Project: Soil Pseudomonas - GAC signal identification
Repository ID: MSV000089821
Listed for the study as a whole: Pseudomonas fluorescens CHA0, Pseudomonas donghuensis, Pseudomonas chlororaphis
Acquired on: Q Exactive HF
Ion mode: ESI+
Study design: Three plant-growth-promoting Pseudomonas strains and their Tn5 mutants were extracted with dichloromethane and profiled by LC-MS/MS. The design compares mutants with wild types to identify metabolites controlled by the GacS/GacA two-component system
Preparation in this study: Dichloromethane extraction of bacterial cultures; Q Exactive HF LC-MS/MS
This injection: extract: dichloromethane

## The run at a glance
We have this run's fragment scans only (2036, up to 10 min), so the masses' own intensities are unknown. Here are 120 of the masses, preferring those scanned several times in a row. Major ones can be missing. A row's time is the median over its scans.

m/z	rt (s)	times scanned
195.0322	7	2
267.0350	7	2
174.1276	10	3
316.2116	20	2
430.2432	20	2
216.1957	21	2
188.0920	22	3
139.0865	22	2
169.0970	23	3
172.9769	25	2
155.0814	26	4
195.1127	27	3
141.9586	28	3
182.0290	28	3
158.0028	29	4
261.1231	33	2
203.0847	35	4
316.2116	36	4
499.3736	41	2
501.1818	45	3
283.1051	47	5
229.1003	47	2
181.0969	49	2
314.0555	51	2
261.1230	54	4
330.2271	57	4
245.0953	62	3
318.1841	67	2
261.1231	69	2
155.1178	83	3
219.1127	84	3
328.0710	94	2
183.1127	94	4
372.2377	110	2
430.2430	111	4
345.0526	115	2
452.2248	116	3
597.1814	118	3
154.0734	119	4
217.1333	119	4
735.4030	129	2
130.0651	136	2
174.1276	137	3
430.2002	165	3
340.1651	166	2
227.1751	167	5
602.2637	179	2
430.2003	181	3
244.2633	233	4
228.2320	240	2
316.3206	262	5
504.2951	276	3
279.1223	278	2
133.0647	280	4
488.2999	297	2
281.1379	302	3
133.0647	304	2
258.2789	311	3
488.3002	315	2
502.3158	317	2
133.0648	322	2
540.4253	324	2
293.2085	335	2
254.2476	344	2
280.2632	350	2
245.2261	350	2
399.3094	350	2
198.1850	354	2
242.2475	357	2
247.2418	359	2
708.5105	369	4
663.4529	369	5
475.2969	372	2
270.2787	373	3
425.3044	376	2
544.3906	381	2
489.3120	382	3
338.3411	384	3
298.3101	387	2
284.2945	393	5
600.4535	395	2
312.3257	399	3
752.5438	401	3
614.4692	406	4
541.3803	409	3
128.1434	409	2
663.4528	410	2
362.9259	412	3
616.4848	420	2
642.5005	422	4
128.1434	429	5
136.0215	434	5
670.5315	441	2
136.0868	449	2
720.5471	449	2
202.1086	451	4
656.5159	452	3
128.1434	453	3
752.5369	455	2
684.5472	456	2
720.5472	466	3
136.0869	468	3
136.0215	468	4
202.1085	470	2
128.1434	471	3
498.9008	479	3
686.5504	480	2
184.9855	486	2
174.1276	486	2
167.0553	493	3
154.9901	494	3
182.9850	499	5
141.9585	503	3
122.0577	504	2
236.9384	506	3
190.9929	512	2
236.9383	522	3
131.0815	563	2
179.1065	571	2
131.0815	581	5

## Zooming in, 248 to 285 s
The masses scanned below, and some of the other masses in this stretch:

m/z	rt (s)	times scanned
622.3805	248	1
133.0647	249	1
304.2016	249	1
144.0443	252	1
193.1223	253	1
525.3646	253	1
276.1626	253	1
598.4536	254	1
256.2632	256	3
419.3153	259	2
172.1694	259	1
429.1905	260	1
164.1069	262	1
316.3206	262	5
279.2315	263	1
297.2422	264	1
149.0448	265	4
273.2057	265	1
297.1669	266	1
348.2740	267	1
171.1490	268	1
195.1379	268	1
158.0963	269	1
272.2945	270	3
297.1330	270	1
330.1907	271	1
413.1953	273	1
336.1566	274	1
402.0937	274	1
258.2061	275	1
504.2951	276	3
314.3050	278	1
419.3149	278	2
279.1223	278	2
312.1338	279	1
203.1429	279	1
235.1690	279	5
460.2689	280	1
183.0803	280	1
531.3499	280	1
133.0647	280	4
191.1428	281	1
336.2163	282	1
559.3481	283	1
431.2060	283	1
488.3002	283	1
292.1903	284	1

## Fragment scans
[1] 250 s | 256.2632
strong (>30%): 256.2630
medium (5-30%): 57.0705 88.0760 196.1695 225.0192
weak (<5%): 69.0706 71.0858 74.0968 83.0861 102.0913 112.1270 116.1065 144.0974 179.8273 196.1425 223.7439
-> Ion C16H34NO+, likely [M+H]+ of C16H33NO; structure open. Confidence 0.89.
Assigned peaks:
  256.2630: precursor
  116.1065: C6H14NO+
  102.0913: C5H12NO+
  88.0760: C4H10NO+
  83.0861: C6H11+
  74.0968: C4H12N+
  71.0858: C5H11+
  69.0706: C5H9+
  57.0705: C4H9+

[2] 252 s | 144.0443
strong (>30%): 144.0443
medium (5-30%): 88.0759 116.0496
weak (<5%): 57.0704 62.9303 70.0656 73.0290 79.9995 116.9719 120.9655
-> Composition C9H6NO+; not identified further.

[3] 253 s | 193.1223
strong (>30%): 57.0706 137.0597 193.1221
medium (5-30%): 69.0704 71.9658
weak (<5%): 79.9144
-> Ion C12H17O2+, likely [M+H]+ of C12H16O2; structure open. Confidence 0.88.
Assigned peaks:
  193.1221: precursor
  137.0597: C8H9O2+ loss of C4H8
  69.0704: C5H9+
  57.0706: C4H9+

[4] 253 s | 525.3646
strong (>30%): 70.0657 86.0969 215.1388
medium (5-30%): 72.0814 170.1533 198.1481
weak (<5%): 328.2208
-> Ion C27H49N4O6+, likely [M+H]+ of C27H48N4O6; structure open. Confidence 0.95.
Assigned peaks:
  215.1388: C10H19N2O3+
  86.0969: C5H12N+
  72.0814: C4H10N+
  70.0657: C4H8N+

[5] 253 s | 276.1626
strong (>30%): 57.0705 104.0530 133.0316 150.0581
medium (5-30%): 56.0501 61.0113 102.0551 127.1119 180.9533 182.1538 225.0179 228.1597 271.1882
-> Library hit: Met-C8:0; C13H25NO3S; [M+H]+; N(C(=O)CCCCCCC)C(CCSC)C(=O)O.
Assigned peaks:
  228.1597: C12H22NO3+ loss of CH4S
  182.1538: C11H20NO+ loss of C2H6O2S
  150.0581: C5H12NO2S+ from *NC(CCSC)C(=O)O
  133.0316: C5H9O2S+ from *C(CCSC)C(=O)O
  127.1119: C8H15O+ from *C(=O)CCCCCCC
  104.0530: C4H10NS+
  102.0551: C4H8NO2+
  61.0113: C2H5S+
  57.0705: C4H9+ from *CCCC
  56.0501: C3H6N+

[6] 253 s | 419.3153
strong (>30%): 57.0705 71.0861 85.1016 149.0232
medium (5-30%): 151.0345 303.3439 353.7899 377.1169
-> Ion C26H43O4+, likely [M+H]+ of C26H42O4; structure open. Confidence 0.97. Likely class: Benzene and substituted derivatives.
Assigned peaks:
  149.0232: C8H5O3+
  85.1016: C6H13+
  71.0861: C5H11+
  57.0705: C4H9+

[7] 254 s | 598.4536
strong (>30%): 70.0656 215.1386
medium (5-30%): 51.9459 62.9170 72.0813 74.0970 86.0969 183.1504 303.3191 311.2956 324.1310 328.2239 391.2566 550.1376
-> Fragments with one fitting formula: 86.0969 C5H12N+, 74.0970 C4H12N+, 72.0813 C4H10N+, 70.0656 C4H8N+. Often a marker: 86.0969 (leucine or isoleucine immonium), 70.0656 (proline immonium); isomers are possible.

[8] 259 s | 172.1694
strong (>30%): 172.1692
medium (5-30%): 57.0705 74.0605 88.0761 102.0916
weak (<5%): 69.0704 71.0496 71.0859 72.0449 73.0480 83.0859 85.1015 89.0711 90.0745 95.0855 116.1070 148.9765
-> [M+H]+ of C10H21NO, probably Decanamide, CCCCCCCCCC(N)=O. Confidence 0.72. Likely class: Fatty Acyls.
Ranked candidates for C10H21NO [M+H]+:
  Decanamide, CCCCCCCCCC(N)=O: 72%
  not listed: 28%
Assigned peaks:
  172.1692: precursor
  116.1070: C6H14NO+ from *CCCCCC(N)=O
  102.0916: C5H12NO+ from *CCCCC(N)=O
  95.0855: C7H11+
  88.0761: C4H10NO+ from *CCCC(N)=O
  85.1015: C6H13+ from *CCCCCC
  83.0859: C6H11+ loss of C4H11NO
  74.0605: C3H8NO+ loss of C7H14
  72.0449: C3H6NO+
  71.0859: C5H11+ from *CCCCC
  71.0496: C4H7O+
  69.0704: C5H9+
  57.0705: C4H9+ from *CCCC

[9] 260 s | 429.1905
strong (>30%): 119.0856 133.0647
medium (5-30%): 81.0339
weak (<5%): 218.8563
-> Best ion formula, uncertain: C24H29O7+. Confidence 0.88.
Assigned peaks:
  133.0647: C9H9O+
  119.0856: C9H11+
  81.0339: C5H5O+

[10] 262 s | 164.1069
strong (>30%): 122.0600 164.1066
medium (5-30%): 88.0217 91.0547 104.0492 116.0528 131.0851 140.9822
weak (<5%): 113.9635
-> Ion C10H14NO+, likely [M+H]+ of C10H13NO; structure open. Confidence 0.95.
Assigned peaks:
  164.1066: precursor
  122.0600: C7H8NO+ loss of C3H6
  104.0492: C7H6N+ loss of C3H8O
  91.0547: C7H7+ loss of C3H7NO

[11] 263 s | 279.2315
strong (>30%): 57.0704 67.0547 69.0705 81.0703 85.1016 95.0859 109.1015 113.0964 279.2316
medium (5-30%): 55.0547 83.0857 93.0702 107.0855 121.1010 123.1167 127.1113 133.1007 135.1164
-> Composition C18H31O2+; not identified further. Confidence 1.00. Likely class: Fatty Acyls.
Assigned peaks:
  279.2316: precursor
  135.1164: C10H15+
  133.1007: C10H13+
  127.1113: C8H15O+
  123.1167: C9H15+
  121.1010: C9H13+
  113.0964: C7H13O+
  109.1015: C8H13+
  107.0855: C8H11+
  95.0859: C7H11+
  93.0702: C7H9+
  85.1016: C6H13+
  83.0857: C6H11+
  81.0703: C6H9+
  69.0705: C5H9+
  67.0547: C5H7+
  57.0704: C4H9+
  55.0547: C4H7+

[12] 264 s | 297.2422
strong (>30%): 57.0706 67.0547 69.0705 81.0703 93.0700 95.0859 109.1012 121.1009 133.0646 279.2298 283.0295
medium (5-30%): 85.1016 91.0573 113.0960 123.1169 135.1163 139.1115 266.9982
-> Composition C18H33O3+; not identified further. Confidence 1.00.
Assigned peaks:
  139.1115: C9H15O+
  135.1163: C10H15+
  133.0646: C9H9O+
  123.1169: C9H15+
  121.1009: C9H13+
  113.0960: C7H13O+
  109.1012: C8H13+
  95.0859: C7H11+
  93.0700: C7H9+
  85.1016: C6H13+
  81.0703: C6H9+
  69.0705: C5H9+
  67.0547: C5H7+
  57.0706: C4H9+

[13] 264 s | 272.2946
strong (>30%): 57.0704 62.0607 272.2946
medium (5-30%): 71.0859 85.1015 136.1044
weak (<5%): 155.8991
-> Ion C17H38NO+, likely [M+H]+ of C17H37NO; structure open. Confidence 0.99.
Ranked candidates for C17H37NO [M+H]+:
  CCCCCCCCCCCCCC(C)NCCO (in silico): 12%
  2-pentadecoxyethanamine, CCCCCCCCCCCCCCCOCCN: 10%
  not listed: 78%
Assigned peaks:
  272.2946: precursor
  85.1015: C6H13+
  71.0859: C5H11+
  62.0607: C2H8NO+
  57.0704: C4H9+

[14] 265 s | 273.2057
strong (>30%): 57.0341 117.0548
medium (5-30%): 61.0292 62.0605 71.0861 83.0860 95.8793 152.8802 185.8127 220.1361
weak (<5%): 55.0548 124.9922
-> Ion C15H29O4+, likely [M+H]+ of C15H28O4; structure open. Confidence 0.92.
Ranked candidates for C15H28O4 [M+H]+:
  (2-nonyl-1,3-dioxolan-4-yl)methyl acetate, CCCCCCCCCC1OCC(COC(C)=O)O1: 43%
  not listed: 57%
Assigned peaks:
  117.0548: C5H9O3+
  83.0860: C6H11+
  71.0861: C5H11+
  61.0292: C2H5O2+
  57.0341: C3H5O+
  55.0548: C4H7+

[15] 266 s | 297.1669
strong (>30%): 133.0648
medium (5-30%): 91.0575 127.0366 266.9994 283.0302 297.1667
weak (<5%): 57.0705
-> Best ion formula, uncertain: C14H26NaO5+. Another ion of the same compound would help confirm this. Confidence 0.70.
Assigned peaks:
  297.1667: precursor
  133.0648: C9H9O+
  127.0366: C4H8NaO3+
  57.0705: C4H9+

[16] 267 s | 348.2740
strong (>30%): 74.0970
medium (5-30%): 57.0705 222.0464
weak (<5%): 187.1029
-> Composition C18H38NO5+; not identified further. Confidence 0.92.
Assigned peaks:
  74.0970: C4H12N+
  57.0705: C4H9+

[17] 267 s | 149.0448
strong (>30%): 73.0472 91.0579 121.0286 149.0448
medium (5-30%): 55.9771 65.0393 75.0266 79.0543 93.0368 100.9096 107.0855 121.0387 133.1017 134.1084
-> Fragments with one fitting formula: 79.0543 C6H7+.

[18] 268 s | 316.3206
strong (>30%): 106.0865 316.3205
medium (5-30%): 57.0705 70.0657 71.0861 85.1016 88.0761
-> Composition C19H42NO2+; not identified further. Confidence 1.00.
Assigned peaks:
  316.3205: precursor
  85.1016: C6H13+
  71.0861: C5H11+
  57.0705: C4H9+

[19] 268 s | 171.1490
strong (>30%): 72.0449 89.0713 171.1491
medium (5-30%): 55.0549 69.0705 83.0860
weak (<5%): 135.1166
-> Tentatively 3-Cyclohexyl-1,1-dimethylurea, CN(C)C(=O)NC1CCCCC1 (C9H18N2O, [M+H]+). Confidence 0.51.
Ranked candidates for C9H18N2O [M+H]+:
  3-Cyclohexyl-1,1-dimethylurea, CN(C)C(=O)NC1CCCCC1: 51%
  not listed: 49%
Assigned peaks:
  171.1491: precursor
  89.0713: C3H9N2O+ loss of C6H10
  83.0860: C6H11+ loss of C3H8N2O
  72.0449: C3H6NO+ loss of C6H13N
  69.0705: C5H9+
  55.0549: C4H7+

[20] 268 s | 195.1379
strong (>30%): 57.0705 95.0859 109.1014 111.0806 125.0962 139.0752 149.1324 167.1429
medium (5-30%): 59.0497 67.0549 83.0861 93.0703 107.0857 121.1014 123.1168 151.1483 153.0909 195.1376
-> Composition C12H19O2+; not identified further. Confidence 1.00.
Assigned peaks:
  195.1376: precursor
  167.1429: C11H19O+ loss of CO
  153.0909: C9H13O2+ loss of C3H6
  151.1483: C11H19+ loss of CO2
  149.1324: C11H17+ loss of CH2O2
  139.0752: C8H11O2+ loss of C4H8
  125.0962: C8H13O+ loss of C4H6O
  123.1168: C9H15+ loss of C3H4O2
  121.1014: C9H13+ loss of C3H6O2
  111.0806: C7H11O+ loss of C5H8O
  109.1014: C8H13+ loss of C4H6O2
  107.0857: C8H11+ loss of C4H8O2
  95.0859: C7H11+
  93.0703: C7H9+
  83.0861: C6H11+
  67.0549: C5H7+
  59.0497: C3H7O+
  57.0705: C4H9+

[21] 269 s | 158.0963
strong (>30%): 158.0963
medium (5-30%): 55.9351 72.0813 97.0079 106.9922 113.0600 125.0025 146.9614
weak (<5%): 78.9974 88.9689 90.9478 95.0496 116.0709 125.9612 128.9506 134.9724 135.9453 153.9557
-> Unassigned.

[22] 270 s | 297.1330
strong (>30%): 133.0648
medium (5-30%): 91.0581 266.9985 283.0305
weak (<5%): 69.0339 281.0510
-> Ion C15H21O6+, likely [M+H]+ of C15H20O6; structure open. Confidence 0.93. Likely class: Benzene and substituted derivatives.
Assigned peaks:
  133.0648: C9H9O+
  69.0339: C4H5O+

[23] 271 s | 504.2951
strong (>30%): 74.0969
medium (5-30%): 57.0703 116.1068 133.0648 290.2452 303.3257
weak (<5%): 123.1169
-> Candidate ion formulas, none certain: C28H42NO7+ 0.88. Assuming C28H42NO7+: fragments: 133.0648 C9H9O+, 123.1169 C9H15+, 57.0703 C4H9+.

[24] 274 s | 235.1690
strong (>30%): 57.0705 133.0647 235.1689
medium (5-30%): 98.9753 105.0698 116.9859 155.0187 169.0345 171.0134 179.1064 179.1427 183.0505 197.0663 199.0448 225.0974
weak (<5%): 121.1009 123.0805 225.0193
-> Ion C15H23O2+, likely [M+H]+ of C15H22O2; structure open. Confidence 0.74.
Ranked candidates for C15H22O2 [M+H]+:
  3,5-Di-tert-butylsalicylaldehyde, CC(C)(C)c1cc(C=O)c(O)c(C(C)(C)C)c1: 10%
  3,5-Ditert-butyl-4-hydroxybenzaldehyde, CC(C)(C)c1cc(C=O)cc(C(C)(C)C)c1O: 8%
  not listed: 82%
Assigned peaks:
  235.1689: precursor
  179.1427: C12H19O+ loss of C3H4O
  179.1064: C11H15O2+ loss of C4H8
  133.0647: C9H9O+
  123.0805: C8H11O+
  121.1009: C9H13+
  105.0698: C8H9+
  57.0705: C4H9+

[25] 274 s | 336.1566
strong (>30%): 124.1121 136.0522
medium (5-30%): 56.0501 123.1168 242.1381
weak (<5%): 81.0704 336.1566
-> Best ion formula, uncertain: C15H27ClNO5+. Confidence 0.50.
Ranked candidates for C15H26ClNO5 [M+H]+:
  CC1(C)CC(OC(=O)CCC(=O)O)CC(C)(C)N1OCCCl (in silico): 15%
  not listed: 85%
Assigned peaks:
  336.1566: precursor
  242.1381: C12H20NO4+ loss of C3H7ClO
  136.0522: C5H11ClNO+
  124.1121: C8H14N+
  123.1168: C9H15+
  81.0704: C6H9+
  56.0501: C3H6N+

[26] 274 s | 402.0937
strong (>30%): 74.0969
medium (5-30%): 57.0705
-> Candidate ion formulas, none certain: C19H20N3O3S2+ 0.28. Fragments with one fitting formula: 74.0969 C4H12N+.

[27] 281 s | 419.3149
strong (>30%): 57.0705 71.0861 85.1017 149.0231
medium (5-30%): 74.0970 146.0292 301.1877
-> Ion C26H43O4+, likely [M+H]+ of C26H42O4; structure open. Confidence 0.97. Likely class: Benzene and substituted derivatives.
Assigned peaks:
  149.0231: C8H5O3+
  85.1017: C6H13+
  71.0861: C5H11+
  57.0705: C4H9+

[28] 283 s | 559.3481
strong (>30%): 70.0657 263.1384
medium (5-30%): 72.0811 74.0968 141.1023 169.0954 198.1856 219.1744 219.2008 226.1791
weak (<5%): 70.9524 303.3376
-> Fragments with one fitting formula: 141.1023 C7H13N2O+, 74.0968 C4H12N+, 72.0811 C4H10N+, 70.0657 C4H8N+. Often a marker: 70.0657 (proline immonium); isomers are possible.

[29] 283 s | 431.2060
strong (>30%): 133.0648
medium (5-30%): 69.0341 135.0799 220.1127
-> Best ion formula, uncertain: C24H31O7+. Confidence 0.88.
Assigned peaks:
  135.0799: C9H11O+
  133.0648: C9H9O+
  69.0341: C4H5O+

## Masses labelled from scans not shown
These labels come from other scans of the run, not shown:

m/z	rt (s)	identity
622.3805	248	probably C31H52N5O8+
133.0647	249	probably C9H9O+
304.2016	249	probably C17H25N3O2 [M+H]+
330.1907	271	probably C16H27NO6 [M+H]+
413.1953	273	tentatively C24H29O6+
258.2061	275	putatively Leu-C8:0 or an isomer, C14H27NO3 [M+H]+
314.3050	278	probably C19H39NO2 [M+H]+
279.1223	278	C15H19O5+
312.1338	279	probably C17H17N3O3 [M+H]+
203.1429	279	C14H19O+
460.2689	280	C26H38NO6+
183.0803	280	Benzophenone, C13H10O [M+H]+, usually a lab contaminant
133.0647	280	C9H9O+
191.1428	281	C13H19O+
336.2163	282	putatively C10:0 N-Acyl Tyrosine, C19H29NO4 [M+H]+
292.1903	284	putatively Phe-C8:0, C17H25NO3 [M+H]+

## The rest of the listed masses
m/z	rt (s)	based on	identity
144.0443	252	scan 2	probably C9H6NO+
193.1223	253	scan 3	probably C12H16O2 [M+H]+
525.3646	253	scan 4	probably C27H48N4O6 [M+H]+
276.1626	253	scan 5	putatively Met-C8:0, C13H25NO3S [M+H]+
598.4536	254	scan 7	unlabelled
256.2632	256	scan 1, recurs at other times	probably C16H33NO [M+H]+ (perhaps background, or a peak's tail)
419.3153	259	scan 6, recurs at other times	probably C26H42O4 [M+H]+ (perhaps background, or a peak's tail)
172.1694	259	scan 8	likely Decanamide, C10H21NO [M+H]+
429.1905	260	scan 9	tentatively C24H29O7+
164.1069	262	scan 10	probably C10H13NO [M+H]+
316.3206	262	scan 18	C19H42NO2+
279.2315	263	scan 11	C18H31O2+
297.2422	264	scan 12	C18H33O3+
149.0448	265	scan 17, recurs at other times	unlabelled (perhaps background, or a peak's tail)
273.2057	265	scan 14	probably C15H28O4 [M+H]+
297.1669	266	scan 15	tentatively C14H26NaO5+
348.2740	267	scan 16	C18H38NO5+
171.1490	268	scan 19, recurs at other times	tentatively 3-Cyclohexyl-1,1-dimethylurea, C9H18N2O [M+H]+ (perhaps background, or a peak's tail)
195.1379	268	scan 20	C12H19O2+
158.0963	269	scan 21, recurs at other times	unlabelled (perhaps background, or a peak's tail)
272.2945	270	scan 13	probably C17H37NO [M+H]+
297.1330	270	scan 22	probably C15H20O6 [M+H]+
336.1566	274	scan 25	tentatively C15H27ClNO5+
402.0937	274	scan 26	unlabelled
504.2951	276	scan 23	unlabelled
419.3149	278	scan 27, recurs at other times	probably C26H42O4 [M+H]+ (perhaps background, or a peak's tail)
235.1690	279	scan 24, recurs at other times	probably C15H22O2 [M+H]+ (perhaps background, or a peak's tail)
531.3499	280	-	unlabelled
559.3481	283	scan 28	unlabelled
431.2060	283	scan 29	tentatively C24H31O7+
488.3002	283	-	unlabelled